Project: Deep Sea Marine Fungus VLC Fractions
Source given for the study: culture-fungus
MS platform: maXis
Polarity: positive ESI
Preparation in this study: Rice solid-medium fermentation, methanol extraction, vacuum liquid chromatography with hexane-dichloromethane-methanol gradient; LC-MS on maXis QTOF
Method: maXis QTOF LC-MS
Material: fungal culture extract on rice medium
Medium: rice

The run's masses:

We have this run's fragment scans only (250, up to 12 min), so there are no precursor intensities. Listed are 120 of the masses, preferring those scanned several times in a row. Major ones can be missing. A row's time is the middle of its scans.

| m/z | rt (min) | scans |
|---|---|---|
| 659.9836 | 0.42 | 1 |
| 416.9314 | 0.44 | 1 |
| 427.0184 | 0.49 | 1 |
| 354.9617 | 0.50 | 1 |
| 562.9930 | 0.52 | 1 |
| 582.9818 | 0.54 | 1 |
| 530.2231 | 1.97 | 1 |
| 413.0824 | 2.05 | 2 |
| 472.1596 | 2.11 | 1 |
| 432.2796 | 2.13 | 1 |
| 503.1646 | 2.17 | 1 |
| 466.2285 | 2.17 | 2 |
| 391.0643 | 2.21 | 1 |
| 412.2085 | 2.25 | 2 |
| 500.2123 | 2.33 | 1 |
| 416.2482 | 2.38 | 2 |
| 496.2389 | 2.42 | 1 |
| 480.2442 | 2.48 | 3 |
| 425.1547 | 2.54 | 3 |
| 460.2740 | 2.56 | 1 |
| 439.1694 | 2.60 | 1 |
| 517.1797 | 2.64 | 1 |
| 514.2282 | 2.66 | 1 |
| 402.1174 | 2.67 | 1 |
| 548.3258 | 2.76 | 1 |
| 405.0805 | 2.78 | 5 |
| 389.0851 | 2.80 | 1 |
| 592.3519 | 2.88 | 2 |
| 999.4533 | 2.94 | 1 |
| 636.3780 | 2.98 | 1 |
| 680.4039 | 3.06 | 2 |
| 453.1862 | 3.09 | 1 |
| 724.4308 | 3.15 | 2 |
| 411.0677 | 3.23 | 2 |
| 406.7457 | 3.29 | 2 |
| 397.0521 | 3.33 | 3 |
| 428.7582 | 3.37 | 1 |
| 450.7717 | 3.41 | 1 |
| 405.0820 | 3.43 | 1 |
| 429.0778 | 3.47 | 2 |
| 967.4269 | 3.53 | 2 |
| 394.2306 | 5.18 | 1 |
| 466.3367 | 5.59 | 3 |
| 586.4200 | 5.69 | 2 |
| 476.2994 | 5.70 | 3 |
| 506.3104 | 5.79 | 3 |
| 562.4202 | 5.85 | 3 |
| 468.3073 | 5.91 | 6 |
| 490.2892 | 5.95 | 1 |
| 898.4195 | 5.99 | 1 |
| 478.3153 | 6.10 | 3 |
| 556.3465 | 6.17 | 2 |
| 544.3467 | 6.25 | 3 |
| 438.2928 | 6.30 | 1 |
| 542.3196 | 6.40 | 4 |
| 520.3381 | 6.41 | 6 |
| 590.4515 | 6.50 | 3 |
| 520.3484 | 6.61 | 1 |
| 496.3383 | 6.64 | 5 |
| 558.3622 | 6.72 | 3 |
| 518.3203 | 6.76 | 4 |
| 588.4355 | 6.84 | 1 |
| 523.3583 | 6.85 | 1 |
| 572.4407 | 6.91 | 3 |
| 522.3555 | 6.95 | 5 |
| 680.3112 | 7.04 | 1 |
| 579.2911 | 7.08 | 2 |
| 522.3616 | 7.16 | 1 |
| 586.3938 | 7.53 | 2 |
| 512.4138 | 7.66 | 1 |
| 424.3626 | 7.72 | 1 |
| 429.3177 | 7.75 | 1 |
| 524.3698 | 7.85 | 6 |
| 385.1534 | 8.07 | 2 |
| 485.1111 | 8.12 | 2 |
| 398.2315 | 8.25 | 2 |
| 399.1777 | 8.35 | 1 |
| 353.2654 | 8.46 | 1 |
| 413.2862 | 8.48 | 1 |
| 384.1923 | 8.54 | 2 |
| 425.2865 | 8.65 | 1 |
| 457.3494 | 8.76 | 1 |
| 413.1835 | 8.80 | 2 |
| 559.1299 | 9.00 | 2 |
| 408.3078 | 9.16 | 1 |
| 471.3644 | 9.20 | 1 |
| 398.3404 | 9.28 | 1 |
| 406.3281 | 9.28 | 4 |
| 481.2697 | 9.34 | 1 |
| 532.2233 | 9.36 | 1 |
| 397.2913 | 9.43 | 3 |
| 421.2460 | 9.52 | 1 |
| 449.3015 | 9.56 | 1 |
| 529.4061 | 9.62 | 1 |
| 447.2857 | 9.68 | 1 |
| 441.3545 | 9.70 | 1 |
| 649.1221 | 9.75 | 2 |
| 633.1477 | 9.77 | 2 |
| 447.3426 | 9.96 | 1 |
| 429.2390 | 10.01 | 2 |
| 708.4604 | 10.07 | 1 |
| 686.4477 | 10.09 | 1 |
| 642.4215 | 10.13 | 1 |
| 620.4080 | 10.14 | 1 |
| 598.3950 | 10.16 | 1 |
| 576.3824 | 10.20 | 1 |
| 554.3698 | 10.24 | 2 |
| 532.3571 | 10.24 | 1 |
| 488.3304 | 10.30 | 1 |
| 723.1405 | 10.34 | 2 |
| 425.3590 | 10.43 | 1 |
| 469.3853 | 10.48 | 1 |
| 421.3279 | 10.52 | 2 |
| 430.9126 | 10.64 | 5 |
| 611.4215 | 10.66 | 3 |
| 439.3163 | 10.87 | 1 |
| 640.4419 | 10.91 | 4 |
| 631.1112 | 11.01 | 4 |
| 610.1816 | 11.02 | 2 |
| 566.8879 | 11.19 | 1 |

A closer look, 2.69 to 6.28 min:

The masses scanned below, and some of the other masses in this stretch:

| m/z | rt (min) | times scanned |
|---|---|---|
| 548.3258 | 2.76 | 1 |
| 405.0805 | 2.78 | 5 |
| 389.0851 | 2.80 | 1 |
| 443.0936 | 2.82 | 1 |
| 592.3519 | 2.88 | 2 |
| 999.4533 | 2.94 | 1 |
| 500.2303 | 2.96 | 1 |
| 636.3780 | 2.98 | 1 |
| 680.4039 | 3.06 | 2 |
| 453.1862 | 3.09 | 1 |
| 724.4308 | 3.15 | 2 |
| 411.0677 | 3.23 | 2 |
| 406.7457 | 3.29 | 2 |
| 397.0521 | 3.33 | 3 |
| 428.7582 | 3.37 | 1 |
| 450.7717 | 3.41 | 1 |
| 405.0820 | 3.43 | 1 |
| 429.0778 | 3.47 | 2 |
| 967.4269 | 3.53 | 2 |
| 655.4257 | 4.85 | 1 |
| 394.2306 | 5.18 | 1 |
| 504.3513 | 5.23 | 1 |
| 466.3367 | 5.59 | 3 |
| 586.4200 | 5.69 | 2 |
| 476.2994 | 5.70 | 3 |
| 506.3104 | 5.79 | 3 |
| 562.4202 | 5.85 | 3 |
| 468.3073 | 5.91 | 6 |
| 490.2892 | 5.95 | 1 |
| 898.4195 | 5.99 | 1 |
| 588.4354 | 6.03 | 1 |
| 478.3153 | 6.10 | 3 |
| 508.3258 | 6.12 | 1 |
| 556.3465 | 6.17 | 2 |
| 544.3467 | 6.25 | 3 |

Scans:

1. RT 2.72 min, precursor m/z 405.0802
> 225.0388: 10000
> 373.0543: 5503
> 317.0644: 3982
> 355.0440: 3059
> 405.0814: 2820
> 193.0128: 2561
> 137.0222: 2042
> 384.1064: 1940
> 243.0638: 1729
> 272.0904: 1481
Ion C19H17O10+, likely [M+H]+ of C19H16O10; structure open.
Fragment ions:
  405.0814 C19H17O10+ precursor
  373.0543 C18H13O9+
  355.0440 C18H11O8+
  317.0644 C16H13O7+
  243.0638 C14H11O4+
  225.0388 C10H9O6+
  193.0128 C9H5O5+
  137.0222 C7H5O3+

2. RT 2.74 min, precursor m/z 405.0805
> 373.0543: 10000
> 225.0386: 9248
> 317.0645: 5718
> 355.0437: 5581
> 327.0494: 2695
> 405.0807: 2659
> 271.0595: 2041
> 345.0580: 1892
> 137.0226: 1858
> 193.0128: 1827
Ion C19H17O10+, likely [M+H]+ of C19H16O10; structure open.
Fragment ions:
  405.0807 C19H17O10+ precursor
  373.0543 C18H13O9+
  355.0437 C18H11O8+
  327.0494 C17H11O7+
  317.0645 C16H13O7+
  271.0595 C15H11O5+
  225.0386 C10H9O6+
  193.0128 C9H5O5+
  137.0226 C7H5O3+

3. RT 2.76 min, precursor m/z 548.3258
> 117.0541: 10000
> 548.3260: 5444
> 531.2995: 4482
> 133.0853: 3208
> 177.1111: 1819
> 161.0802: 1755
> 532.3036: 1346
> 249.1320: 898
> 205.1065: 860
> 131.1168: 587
Ion C23H50NO13+, likely [M+NH4]+ of C23H46O13; structure open.
Structure candidates for C23H46O13 [M+NH4]+, most likely first:
  COC(=O)COCCOCCOCCOCCOCCOCCOCCOCCOCCOCCO: 0.45
  O=C(O)CCOCCOCCOCCOCCOCCOCCOCCOCCOCCOCCO: 0.32
  CC(OCCOCCOCCOCCOCCOCCOCCOCCOCCOCCO)C(=O)O: 0.03
  other: 0.20
Fragment ions:
  548.3260 C23H50NO13+ precursor
  531.2995 C23H47O13+
  249.1320 C11H21O6+
  205.1065 C9H17O5+
  177.1111 C8H17O4+
  161.0802 C7H13O4+
  133.0853 C6H13O3+
  117.0541 C5H9O3+

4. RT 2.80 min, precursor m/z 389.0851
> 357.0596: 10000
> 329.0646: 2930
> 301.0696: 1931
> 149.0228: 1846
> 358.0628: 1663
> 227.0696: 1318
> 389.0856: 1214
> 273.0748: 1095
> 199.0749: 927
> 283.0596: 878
Composition C19H17O9+; not identified further.
Fragment ions:
  389.0856 C19H17O9+ precursor
  357.0596 C18H13O8+
  329.0646 C17H13O7+
  301.0696 C16H13O6+
  283.0596 C16H11O5+
  273.0748 C15H13O5+
  227.0696 C14H11O3+
  199.0749 C13H11O2+
  149.0228 C8H5O3+

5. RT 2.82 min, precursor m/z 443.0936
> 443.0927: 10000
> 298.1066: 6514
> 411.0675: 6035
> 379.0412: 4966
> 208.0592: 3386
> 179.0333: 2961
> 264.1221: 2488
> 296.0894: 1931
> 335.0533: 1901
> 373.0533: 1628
Best ion formula, uncertain: C20H20NaO10+. Another ion of the same compound would help confirm this.

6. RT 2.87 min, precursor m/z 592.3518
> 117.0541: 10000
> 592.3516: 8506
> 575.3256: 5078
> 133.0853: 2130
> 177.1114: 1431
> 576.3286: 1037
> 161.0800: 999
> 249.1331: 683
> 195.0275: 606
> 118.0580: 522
Ion C25H54NO14+, likely [M+NH4]+ of C25H50O14; structure open.
Structure candidates for C25H50O14 [M+NH4]+, most likely first:
  COC(=O)COCCOCCOCCOCCOCCOCCOCCOCCOCCOCCOCCO: 0.44
  O=C(O)CCOCCOCCOCCOCCOCCOCCOCCOCCOCCOCCOCCO: 0.06
  other: 0.50
Fragment ions:
  592.3516 C25H54NO14+ precursor
  575.3256 C25H51O14+
  249.1331 C11H21O6+
  195.0275 C9H7O5+
  177.1114 C8H17O4+
  161.0800 C7H13O4+
  133.0853 C6H13O3+
  117.0541 C5H9O3+

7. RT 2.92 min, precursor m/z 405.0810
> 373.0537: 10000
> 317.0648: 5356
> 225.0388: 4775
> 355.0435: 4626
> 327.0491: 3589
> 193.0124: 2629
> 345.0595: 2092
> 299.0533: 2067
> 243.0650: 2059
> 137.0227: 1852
Ion C19H17O10+, likely [M+H]+ of C19H16O10; structure open.
Fragment ions:
  373.0537 C18H13O9+
  355.0435 C18H11O8+
  345.0595 C17H13O8+
  327.0491 C17H11O7+
  317.0648 C16H13O7+
  299.0533 C16H11O6+
  243.0650 C14H11O4+
  225.0388 C10H9O6+
  193.0124 C9H5O5+
  137.0227 C7H5O3+

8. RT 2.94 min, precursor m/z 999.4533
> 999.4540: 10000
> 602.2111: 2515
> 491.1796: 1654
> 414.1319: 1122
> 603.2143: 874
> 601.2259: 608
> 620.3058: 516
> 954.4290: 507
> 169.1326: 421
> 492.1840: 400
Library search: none. Formula: undetermined. By mass alone: 169.1326 C9H17N2O+.

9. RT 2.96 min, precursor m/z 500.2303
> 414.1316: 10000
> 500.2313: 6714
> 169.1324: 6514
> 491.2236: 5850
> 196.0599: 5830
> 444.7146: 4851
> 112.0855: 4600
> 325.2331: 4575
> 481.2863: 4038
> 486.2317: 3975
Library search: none. Formula: undetermined.

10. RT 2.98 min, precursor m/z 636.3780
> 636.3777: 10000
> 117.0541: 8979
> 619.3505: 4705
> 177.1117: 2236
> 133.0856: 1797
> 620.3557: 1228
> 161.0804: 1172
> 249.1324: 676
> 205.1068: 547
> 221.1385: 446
Ion C27H58NO15+, likely [M+NH4]+ of C27H54O15; structure open.
Structure candidates for C27H54O15 [M+NH4]+, most likely first:
  COC(=O)COCCOCCOCCOCCOCCOCCOCCOCCOCCOCCOCCOCCO: 0.36
  O=C(O)CCOCCOCCOCCOCCOCCOCCOCCOCCOCCOCCOCCOCCO: 0.26
  other: 0.38
Fragment ions:
  636.3777 C27H58NO15+ precursor
  619.3505 C27H55O15+
  249.1324 C11H21O6+
  221.1385 C10H21O5+
  205.1068 C9H17O5+
  177.1117 C8H17O4+
  161.0804 C7H13O4+
  133.0856 C6H13O3+
  117.0541 C5H9O3+

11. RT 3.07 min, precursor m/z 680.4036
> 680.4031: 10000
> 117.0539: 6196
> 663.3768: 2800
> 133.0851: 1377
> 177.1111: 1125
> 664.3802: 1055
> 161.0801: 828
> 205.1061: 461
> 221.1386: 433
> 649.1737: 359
Ion C29H62NO16+, likely [M+NH4]+ of C29H58O16; structure open. Class: Carboxylic acids and derivatives.
Structure candidates for C29H58O16 [M+NH4]+, most likely first:
  COC(=O)COCCOCCOCCOCCOCCOCCOCCOCCOCCOCCOCCOCCOCCO: 0.41
  O=C(O)CCOCCOCCOCCOCCOCCOCCOCCOCCOCCOCCOCCOCCOCCO: 0.11
  other: 0.48
Fragment ions:
  680.4031 C29H62NO16+ precursor
  663.3768 C29H59O16+
  205.1061 C9H17O5+
  177.1111 C8H17O4+
  161.0801 C7H13O4+
  133.0851 C6H13O3+
  117.0539 C5H9O3+

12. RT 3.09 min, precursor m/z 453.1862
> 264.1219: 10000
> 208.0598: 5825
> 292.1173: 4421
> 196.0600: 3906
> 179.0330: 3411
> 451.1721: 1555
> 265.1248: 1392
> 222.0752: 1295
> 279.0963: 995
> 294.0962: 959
Ion C21H29N2O9+, likely [M+H]+ of C21H28N2O9; structure open. Class: Carboxylic acids and derivatives.
Fragment ions:
  294.0962 C14H16NO6+
  292.1173 C15H18NO5+
  279.0963 C13H15N2O5+
  264.1219 C14H18NO4+
  222.0752 C11H12NO4+
  208.0598 C10H10NO4+
  196.0600 C9H10NO4+
  179.0330 C9H7O4+

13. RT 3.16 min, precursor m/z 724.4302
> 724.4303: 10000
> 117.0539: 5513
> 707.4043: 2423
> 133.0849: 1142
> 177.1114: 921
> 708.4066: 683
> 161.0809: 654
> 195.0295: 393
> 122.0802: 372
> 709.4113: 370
Ion C31H66NO17+, likely [M+NH4]+ of C31H62O17; structure open.
Structure candidates for C31H62O17 [M+NH4]+, most likely first:
  COC(=O)COCCOCCOCCOCCOCCOCCOCCOCCOCCOCCOCCOCCOCCOCCO: 0.28
  O=C(O)CCOCCOCCOCCOCCOCCOCCOCCOCCOCCOCCOCCOCCOCCOCCO: 0.14
  other: 0.58
Fragment ions:
  724.4303 C31H66NO17+ precursor
  707.4043 C31H63O17+
  177.1114 C8H17O4+
  161.0809 C7H13O4+
  133.0849 C6H13O3+
  117.0539 C5H9O3+

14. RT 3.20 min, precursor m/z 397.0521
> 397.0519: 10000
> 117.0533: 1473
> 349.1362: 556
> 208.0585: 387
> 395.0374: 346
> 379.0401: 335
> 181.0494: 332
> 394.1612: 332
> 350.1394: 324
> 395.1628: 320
Composition C18H14NaO9+; not identified further. Another ion of the same compound would help confirm this.

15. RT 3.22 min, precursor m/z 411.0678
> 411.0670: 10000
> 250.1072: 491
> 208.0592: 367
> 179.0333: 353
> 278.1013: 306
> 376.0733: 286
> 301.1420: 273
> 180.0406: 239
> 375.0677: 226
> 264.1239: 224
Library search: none. Formula: undetermined.

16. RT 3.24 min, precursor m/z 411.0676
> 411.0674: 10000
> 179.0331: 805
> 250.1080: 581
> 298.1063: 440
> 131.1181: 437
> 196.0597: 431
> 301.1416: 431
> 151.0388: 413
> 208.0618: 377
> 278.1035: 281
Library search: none. Formula: undetermined.

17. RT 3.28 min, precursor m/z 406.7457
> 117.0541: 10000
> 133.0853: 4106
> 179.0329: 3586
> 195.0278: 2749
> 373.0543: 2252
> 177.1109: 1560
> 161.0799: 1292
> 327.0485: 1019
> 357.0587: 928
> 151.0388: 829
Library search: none. Formula: undetermined. By mass alone: 133.0853 C6H13O3+, 117.0541 C5H9O3+. Commonly read as 133.0853 (polyethylene glycol unit), though other structures fit.

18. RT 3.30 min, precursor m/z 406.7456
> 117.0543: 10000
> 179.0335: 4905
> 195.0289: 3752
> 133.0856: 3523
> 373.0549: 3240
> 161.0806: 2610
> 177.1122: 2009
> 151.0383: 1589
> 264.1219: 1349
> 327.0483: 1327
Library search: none. Formula: undetermined. By mass alone: 161.0806 C7H13O4+, 133.0856 C6H13O3+, 117.0543 C5H9O3+. Commonly read as 133.0856 (polyethylene glycol unit), though other structures fit.

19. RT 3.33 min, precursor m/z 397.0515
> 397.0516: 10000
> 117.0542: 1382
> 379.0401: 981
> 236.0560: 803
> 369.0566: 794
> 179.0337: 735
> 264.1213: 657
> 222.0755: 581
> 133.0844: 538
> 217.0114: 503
Best ion formula, uncertain: C18H14NaO9+. Another ion of the same compound would help confirm this.

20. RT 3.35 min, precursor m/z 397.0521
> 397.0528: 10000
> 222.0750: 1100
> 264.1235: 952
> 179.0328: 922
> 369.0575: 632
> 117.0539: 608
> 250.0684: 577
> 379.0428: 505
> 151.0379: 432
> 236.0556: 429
Best ion formula, uncertain: C18H14NaO9+. Another ion of the same compound would help confirm this.

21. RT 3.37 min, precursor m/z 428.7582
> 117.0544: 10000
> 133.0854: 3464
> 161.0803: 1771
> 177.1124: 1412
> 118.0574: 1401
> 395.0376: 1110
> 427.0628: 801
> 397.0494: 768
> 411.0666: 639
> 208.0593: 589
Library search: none. Formula: undetermined. By mass alone: 161.0803 C7H13O4+, 133.0854 C6H13O3+, 117.0544 C5H9O3+. Commonly read as 133.0854 (polyethylene glycol unit), though other structures fit.

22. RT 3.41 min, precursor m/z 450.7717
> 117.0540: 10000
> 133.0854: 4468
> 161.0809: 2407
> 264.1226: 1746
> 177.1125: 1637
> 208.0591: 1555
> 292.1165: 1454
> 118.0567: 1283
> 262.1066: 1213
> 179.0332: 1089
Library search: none. Formula: undetermined. By mass alone: 133.0854 C6H13O3+, 117.0540 C5H9O3+. Commonly read as 133.0854 (polyethylene glycol unit), though other structures fit.

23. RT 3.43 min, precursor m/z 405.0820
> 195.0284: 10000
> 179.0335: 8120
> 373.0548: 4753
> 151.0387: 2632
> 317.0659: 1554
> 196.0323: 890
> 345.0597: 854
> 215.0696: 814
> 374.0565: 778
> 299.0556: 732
Ion C19H17O10+, likely [M+H]+ of C19H16O10; structure open.
Fragment ions:
  373.0548 C18H13O9+
  345.0597 C17H13O8+
  215.0696 C13H11O3+
  195.0284 C9H7O5+
  179.0335 C9H7O4+
  151.0387 C8H7O3+

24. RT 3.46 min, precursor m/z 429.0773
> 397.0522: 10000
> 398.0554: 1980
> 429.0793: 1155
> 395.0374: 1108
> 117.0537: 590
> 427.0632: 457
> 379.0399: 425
Ion C19H18NaO10+, likely [M+Na]+ of C19H18O10; structure open.
Structure candidates for C19H18O10 [M+Na]+, most likely first:
  Aspermicrone A, COC1OC2(OCc3c(C)c(O)c(O)c(O)c32)C(=O)c2c(O)c(O)c(O)c(C)c21: 0.10
  other: 0.90
Fragment ions:
  429.0793 C19H18NaO10+ precursor
  397.0522 C18H14NaO9+
  117.0537 C5H9O3+

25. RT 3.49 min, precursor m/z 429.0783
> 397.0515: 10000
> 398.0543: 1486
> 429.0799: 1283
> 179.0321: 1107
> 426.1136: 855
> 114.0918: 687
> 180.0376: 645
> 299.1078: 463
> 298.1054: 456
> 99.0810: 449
Best ion formula, uncertain: C19H18NaO10+.
Fragment ions:
  429.0799 C19H18NaO10+ precursor
  397.0515 C18H14NaO9+
  99.0810 C6H11O+

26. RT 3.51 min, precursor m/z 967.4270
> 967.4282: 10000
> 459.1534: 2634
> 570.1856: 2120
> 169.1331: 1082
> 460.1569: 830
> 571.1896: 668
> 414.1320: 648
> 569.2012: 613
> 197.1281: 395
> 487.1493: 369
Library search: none. Formula: undetermined. By mass alone: 169.1331 C9H17N2O+.

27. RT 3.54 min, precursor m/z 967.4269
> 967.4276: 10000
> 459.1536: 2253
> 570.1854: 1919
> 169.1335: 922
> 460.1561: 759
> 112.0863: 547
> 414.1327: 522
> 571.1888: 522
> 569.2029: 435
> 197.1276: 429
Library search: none. Formula: undetermined. By mass alone: 169.1335 C9H17N2O+, 112.0863 C5H10N3+.

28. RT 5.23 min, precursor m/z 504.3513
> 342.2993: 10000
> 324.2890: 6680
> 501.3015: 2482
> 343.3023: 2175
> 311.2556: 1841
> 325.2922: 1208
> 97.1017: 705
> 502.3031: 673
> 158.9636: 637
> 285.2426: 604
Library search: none. Formula: undetermined. Losses from the precursor: C6H10O5 to 342.2993, C6H12O6 to 324.2890.

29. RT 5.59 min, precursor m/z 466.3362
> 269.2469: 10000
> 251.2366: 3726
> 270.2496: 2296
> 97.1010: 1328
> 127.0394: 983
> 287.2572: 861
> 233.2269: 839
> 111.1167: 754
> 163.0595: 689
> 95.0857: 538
Ion C23H48NO8+, likely [M+NH4]+ of C23H44O8; structure open.
Fragment ions:
  287.2572 C17H35O3+
  269.2469 C17H33O2+
  251.2366 C17H31O+
  163.0595 C6H11O5+
  127.0394 C6H7O3+
  111.1167 C8H15+
  97.1010 C7H13+
  95.0857 C7H11+

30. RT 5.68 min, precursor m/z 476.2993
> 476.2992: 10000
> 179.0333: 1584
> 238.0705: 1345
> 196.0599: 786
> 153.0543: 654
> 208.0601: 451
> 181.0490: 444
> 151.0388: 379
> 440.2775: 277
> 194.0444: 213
Best ion formula, uncertain: C27H42NO6+.
Fragment ions:
  476.2992 C27H42NO6+ precursor
  440.2775 C27H38NO4+
  238.0705 C11H12NO5+
  208.0601 C10H10NO4+
  196.0599 C9H10NO4+
  194.0444 C9H8NO4+
  181.0490 C9H9O4+
  179.0333 C9H7O4+
  153.0543 C8H9O3+
  151.0388 C8H7O3+

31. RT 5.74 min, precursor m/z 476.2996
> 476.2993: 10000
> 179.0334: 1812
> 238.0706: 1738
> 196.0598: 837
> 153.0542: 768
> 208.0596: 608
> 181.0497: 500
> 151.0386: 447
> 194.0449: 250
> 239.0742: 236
Best ion formula, uncertain: C27H42NO6+.
Fragment ions:
  476.2993 C27H42NO6+ precursor
  238.0706 C11H12NO5+
  208.0596 C10H10NO4+
  196.0598 C9H10NO4+
  194.0449 C9H8NO4+
  181.0497 C9H9O4+
  179.0334 C9H7O4+
  153.0542 C8H9O3+
  151.0386 C8H7O3+

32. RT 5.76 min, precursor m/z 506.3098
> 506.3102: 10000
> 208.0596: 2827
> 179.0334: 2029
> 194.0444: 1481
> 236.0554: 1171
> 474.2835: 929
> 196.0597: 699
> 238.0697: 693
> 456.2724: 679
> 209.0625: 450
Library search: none. Formula: undetermined. Losses from the precursor: CH4O to 474.2835.

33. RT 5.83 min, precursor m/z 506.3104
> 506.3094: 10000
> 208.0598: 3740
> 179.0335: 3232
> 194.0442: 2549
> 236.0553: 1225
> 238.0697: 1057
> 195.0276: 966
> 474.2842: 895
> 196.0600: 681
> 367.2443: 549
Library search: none. Ranked ion formulas (unconfirmed): C28H44NO7+, score 0.33. Losses from the precursor: CH4O to 474.2842.

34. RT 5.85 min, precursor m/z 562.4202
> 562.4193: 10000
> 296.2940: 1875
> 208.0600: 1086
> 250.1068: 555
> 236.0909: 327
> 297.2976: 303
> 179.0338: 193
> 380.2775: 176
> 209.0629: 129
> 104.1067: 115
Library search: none. Formula: undetermined. By mass alone: 104.1067 C5H14NO+.

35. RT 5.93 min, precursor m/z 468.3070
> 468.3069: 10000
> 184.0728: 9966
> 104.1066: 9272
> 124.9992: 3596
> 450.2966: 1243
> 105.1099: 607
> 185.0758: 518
[M+H]+ of LPC 14:0, C22H46NO7P (rule-based lipid annotation).
Fragment ions:
  468.3069 C22H47NO7P+ precursor
  450.2966 C22H45NO6P+
  184.0728 C5H15NO4P+
  124.9992 C2H6O4P+
  104.1066 C5H14NO+

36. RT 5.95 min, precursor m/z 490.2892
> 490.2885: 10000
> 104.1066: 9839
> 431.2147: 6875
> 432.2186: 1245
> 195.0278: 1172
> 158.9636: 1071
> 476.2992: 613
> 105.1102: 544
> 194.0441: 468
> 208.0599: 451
Comes out with scan 35, and together they fit one molecule, C22H46NO7P, as [M+H]+ there and [M+Na]+ here. C22H46NO7P, [M+Na]+: LPC 14:0 or an isomer (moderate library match). The spectrum gives chain length, not branching or attachment site.
Fragment ions:
  490.2885 C22H46NNaO7P+ precursor
  431.2147 C19H37NaO7P+
  104.1066 C5H14NO+

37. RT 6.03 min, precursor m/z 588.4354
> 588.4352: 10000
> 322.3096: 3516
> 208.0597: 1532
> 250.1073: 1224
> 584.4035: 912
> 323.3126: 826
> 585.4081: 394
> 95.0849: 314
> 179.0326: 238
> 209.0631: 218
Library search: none. Formula: undetermined. By mass alone: 95.0849 C7H11+.

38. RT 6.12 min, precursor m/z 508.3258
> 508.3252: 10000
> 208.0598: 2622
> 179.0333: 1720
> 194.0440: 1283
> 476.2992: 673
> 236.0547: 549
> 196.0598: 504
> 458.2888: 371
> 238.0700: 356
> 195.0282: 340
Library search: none. Ranked ion formulas (unconfirmed): C28H46NO7+, score 0.77. Assuming C28H46NO7+: fragments: 476.2992 C27H42NO6+, 458.2888 C27H40NO5+, 238.0700 C11H12NO5+, 236.0547 C11H10NO5+, 208.0598 C10H10NO4+, 196.0598 C9H10NO4+, 195.0282 C9H7O5+, 194.0440 C9H8NO4+, 179.0333 C9H7O4+. Losses from the precursor: CH4O to 476.2992.

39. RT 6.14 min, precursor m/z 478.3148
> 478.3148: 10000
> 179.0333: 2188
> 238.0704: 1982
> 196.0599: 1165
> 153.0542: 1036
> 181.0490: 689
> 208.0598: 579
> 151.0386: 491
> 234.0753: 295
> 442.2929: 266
Best ion formula, uncertain: C27H44NO6+.
Fragment ions:
  478.3148 C27H44NO6+ precursor
  442.2929 C27H40NO4+
  238.0704 C11H12NO5+
  234.0753 C12H12NO4+
  208.0598 C10H10NO4+
  196.0599 C9H10NO4+
  181.0490 C9H9O4+
  179.0333 C9H7O4+
  153.0542 C8H9O3+
  151.0386 C8H7O3+

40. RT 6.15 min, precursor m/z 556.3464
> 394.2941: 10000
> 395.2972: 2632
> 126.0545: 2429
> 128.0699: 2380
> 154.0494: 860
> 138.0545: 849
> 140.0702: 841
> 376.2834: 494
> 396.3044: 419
Best ion formula, uncertain: C29H50NO9+.
Fragment ions:
  394.2941 C23H40NO4+
  376.2834 C23H38NO3+
  154.0494 C7H8NO3+
  140.0702 C7H10NO2+
  138.0545 C7H8NO2+
  128.0699 C6H10NO2+
  126.0545 C6H8NO2+

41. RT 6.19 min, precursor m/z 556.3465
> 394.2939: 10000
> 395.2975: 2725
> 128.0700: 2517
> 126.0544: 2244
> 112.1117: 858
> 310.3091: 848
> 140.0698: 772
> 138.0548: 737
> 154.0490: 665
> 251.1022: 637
Best ion formula, uncertain: C29H50NO9+.
Fragment ions:
  394.2939 C23H40NO4+
  310.3091 C20H40NO+
  154.0490 C7H8NO3+
  140.0698 C7H10NO2+
  138.0548 C7H8NO2+
  128.0700 C6H10NO2+
  126.0544 C6H8NO2+
  112.1117 C7H14N+

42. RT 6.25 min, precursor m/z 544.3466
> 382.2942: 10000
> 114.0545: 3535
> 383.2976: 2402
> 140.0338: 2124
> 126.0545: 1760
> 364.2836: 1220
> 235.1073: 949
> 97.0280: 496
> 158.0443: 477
Ion C28H50NO9+, likely [M+H]+ of C28H49NO9; structure open.
Fragment ions:
  382.2942 C22H40NO4+
  364.2836 C22H38NO3+
  158.0443 C6H8NO4+
  140.0338 C6H6NO3+
  126.0545 C6H8NO2+
  114.0545 C5H8NO2+
  97.0280 C5H5O2+

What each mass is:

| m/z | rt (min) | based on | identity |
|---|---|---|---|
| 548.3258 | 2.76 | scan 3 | probably C23H46O13 [M+NH4]+, in a PEG-type series, so probably a contaminant |
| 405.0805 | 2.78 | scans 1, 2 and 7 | probably C19H16O10 [M+H]+ |
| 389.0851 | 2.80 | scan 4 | C19H17O9+ |
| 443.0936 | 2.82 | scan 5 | tentatively C20H20NaO10+ |
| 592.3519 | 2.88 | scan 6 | probably C25H50O14 [M+NH4]+, in a PEG-type series, so probably a contaminant |
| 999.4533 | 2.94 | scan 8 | unlabelled |
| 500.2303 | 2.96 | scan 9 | unlabelled |
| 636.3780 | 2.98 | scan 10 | probably C27H54O15 [M+NH4]+, in a PEG-type series, so probably a contaminant |
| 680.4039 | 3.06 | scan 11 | probably C29H58O16 [M+NH4]+, in a PEG-type series, so probably a contaminant |
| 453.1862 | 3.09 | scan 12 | probably C21H28N2O9 [M+H]+ |
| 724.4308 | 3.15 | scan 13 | probably C31H62O17 [M+NH4]+, in a PEG-type series, so probably a contaminant |
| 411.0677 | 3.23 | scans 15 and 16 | unlabelled |
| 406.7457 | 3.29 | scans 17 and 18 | unlabelled |
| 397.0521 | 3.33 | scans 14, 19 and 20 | probably C18H14NaO9+ |
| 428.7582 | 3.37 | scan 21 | unlabelled |
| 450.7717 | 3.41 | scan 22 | unlabelled |
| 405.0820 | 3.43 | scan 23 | probably C19H16O10 [M+H]+ |
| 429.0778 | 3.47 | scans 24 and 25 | probably C19H18O10 [M+Na]+ |
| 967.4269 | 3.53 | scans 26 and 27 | unlabelled |
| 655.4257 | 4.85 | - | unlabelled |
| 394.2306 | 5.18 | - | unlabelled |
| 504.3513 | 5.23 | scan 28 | unlabelled |
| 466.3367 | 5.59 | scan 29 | probably C23H44O8 [M+NH4]+ |
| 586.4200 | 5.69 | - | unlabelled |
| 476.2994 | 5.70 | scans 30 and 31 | tentatively C27H42NO6+ |
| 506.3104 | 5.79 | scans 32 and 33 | unlabelled |
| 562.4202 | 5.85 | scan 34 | unlabelled |
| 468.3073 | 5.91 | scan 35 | LPC 14:0, C22H46NO7P [M+H]+ |
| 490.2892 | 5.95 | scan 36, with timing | probably [M+Na]+ of the molecule that gives 468.3073 (LPC 14:0) |
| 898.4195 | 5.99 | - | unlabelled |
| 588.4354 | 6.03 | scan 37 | unlabelled |
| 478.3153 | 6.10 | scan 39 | tentatively C27H44NO6+ |
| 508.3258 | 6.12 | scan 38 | unlabelled |
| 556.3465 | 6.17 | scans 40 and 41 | tentatively C29H50NO9+ |
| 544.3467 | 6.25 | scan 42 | probably C28H49NO9 [M+H]+ |

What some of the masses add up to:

- At 5.91 min, 2 masses probably come from one molecule, LPC 14:0 (C22H46NO7P): 468.3073 [M+H]+ and 490.2892 [M+Na]+.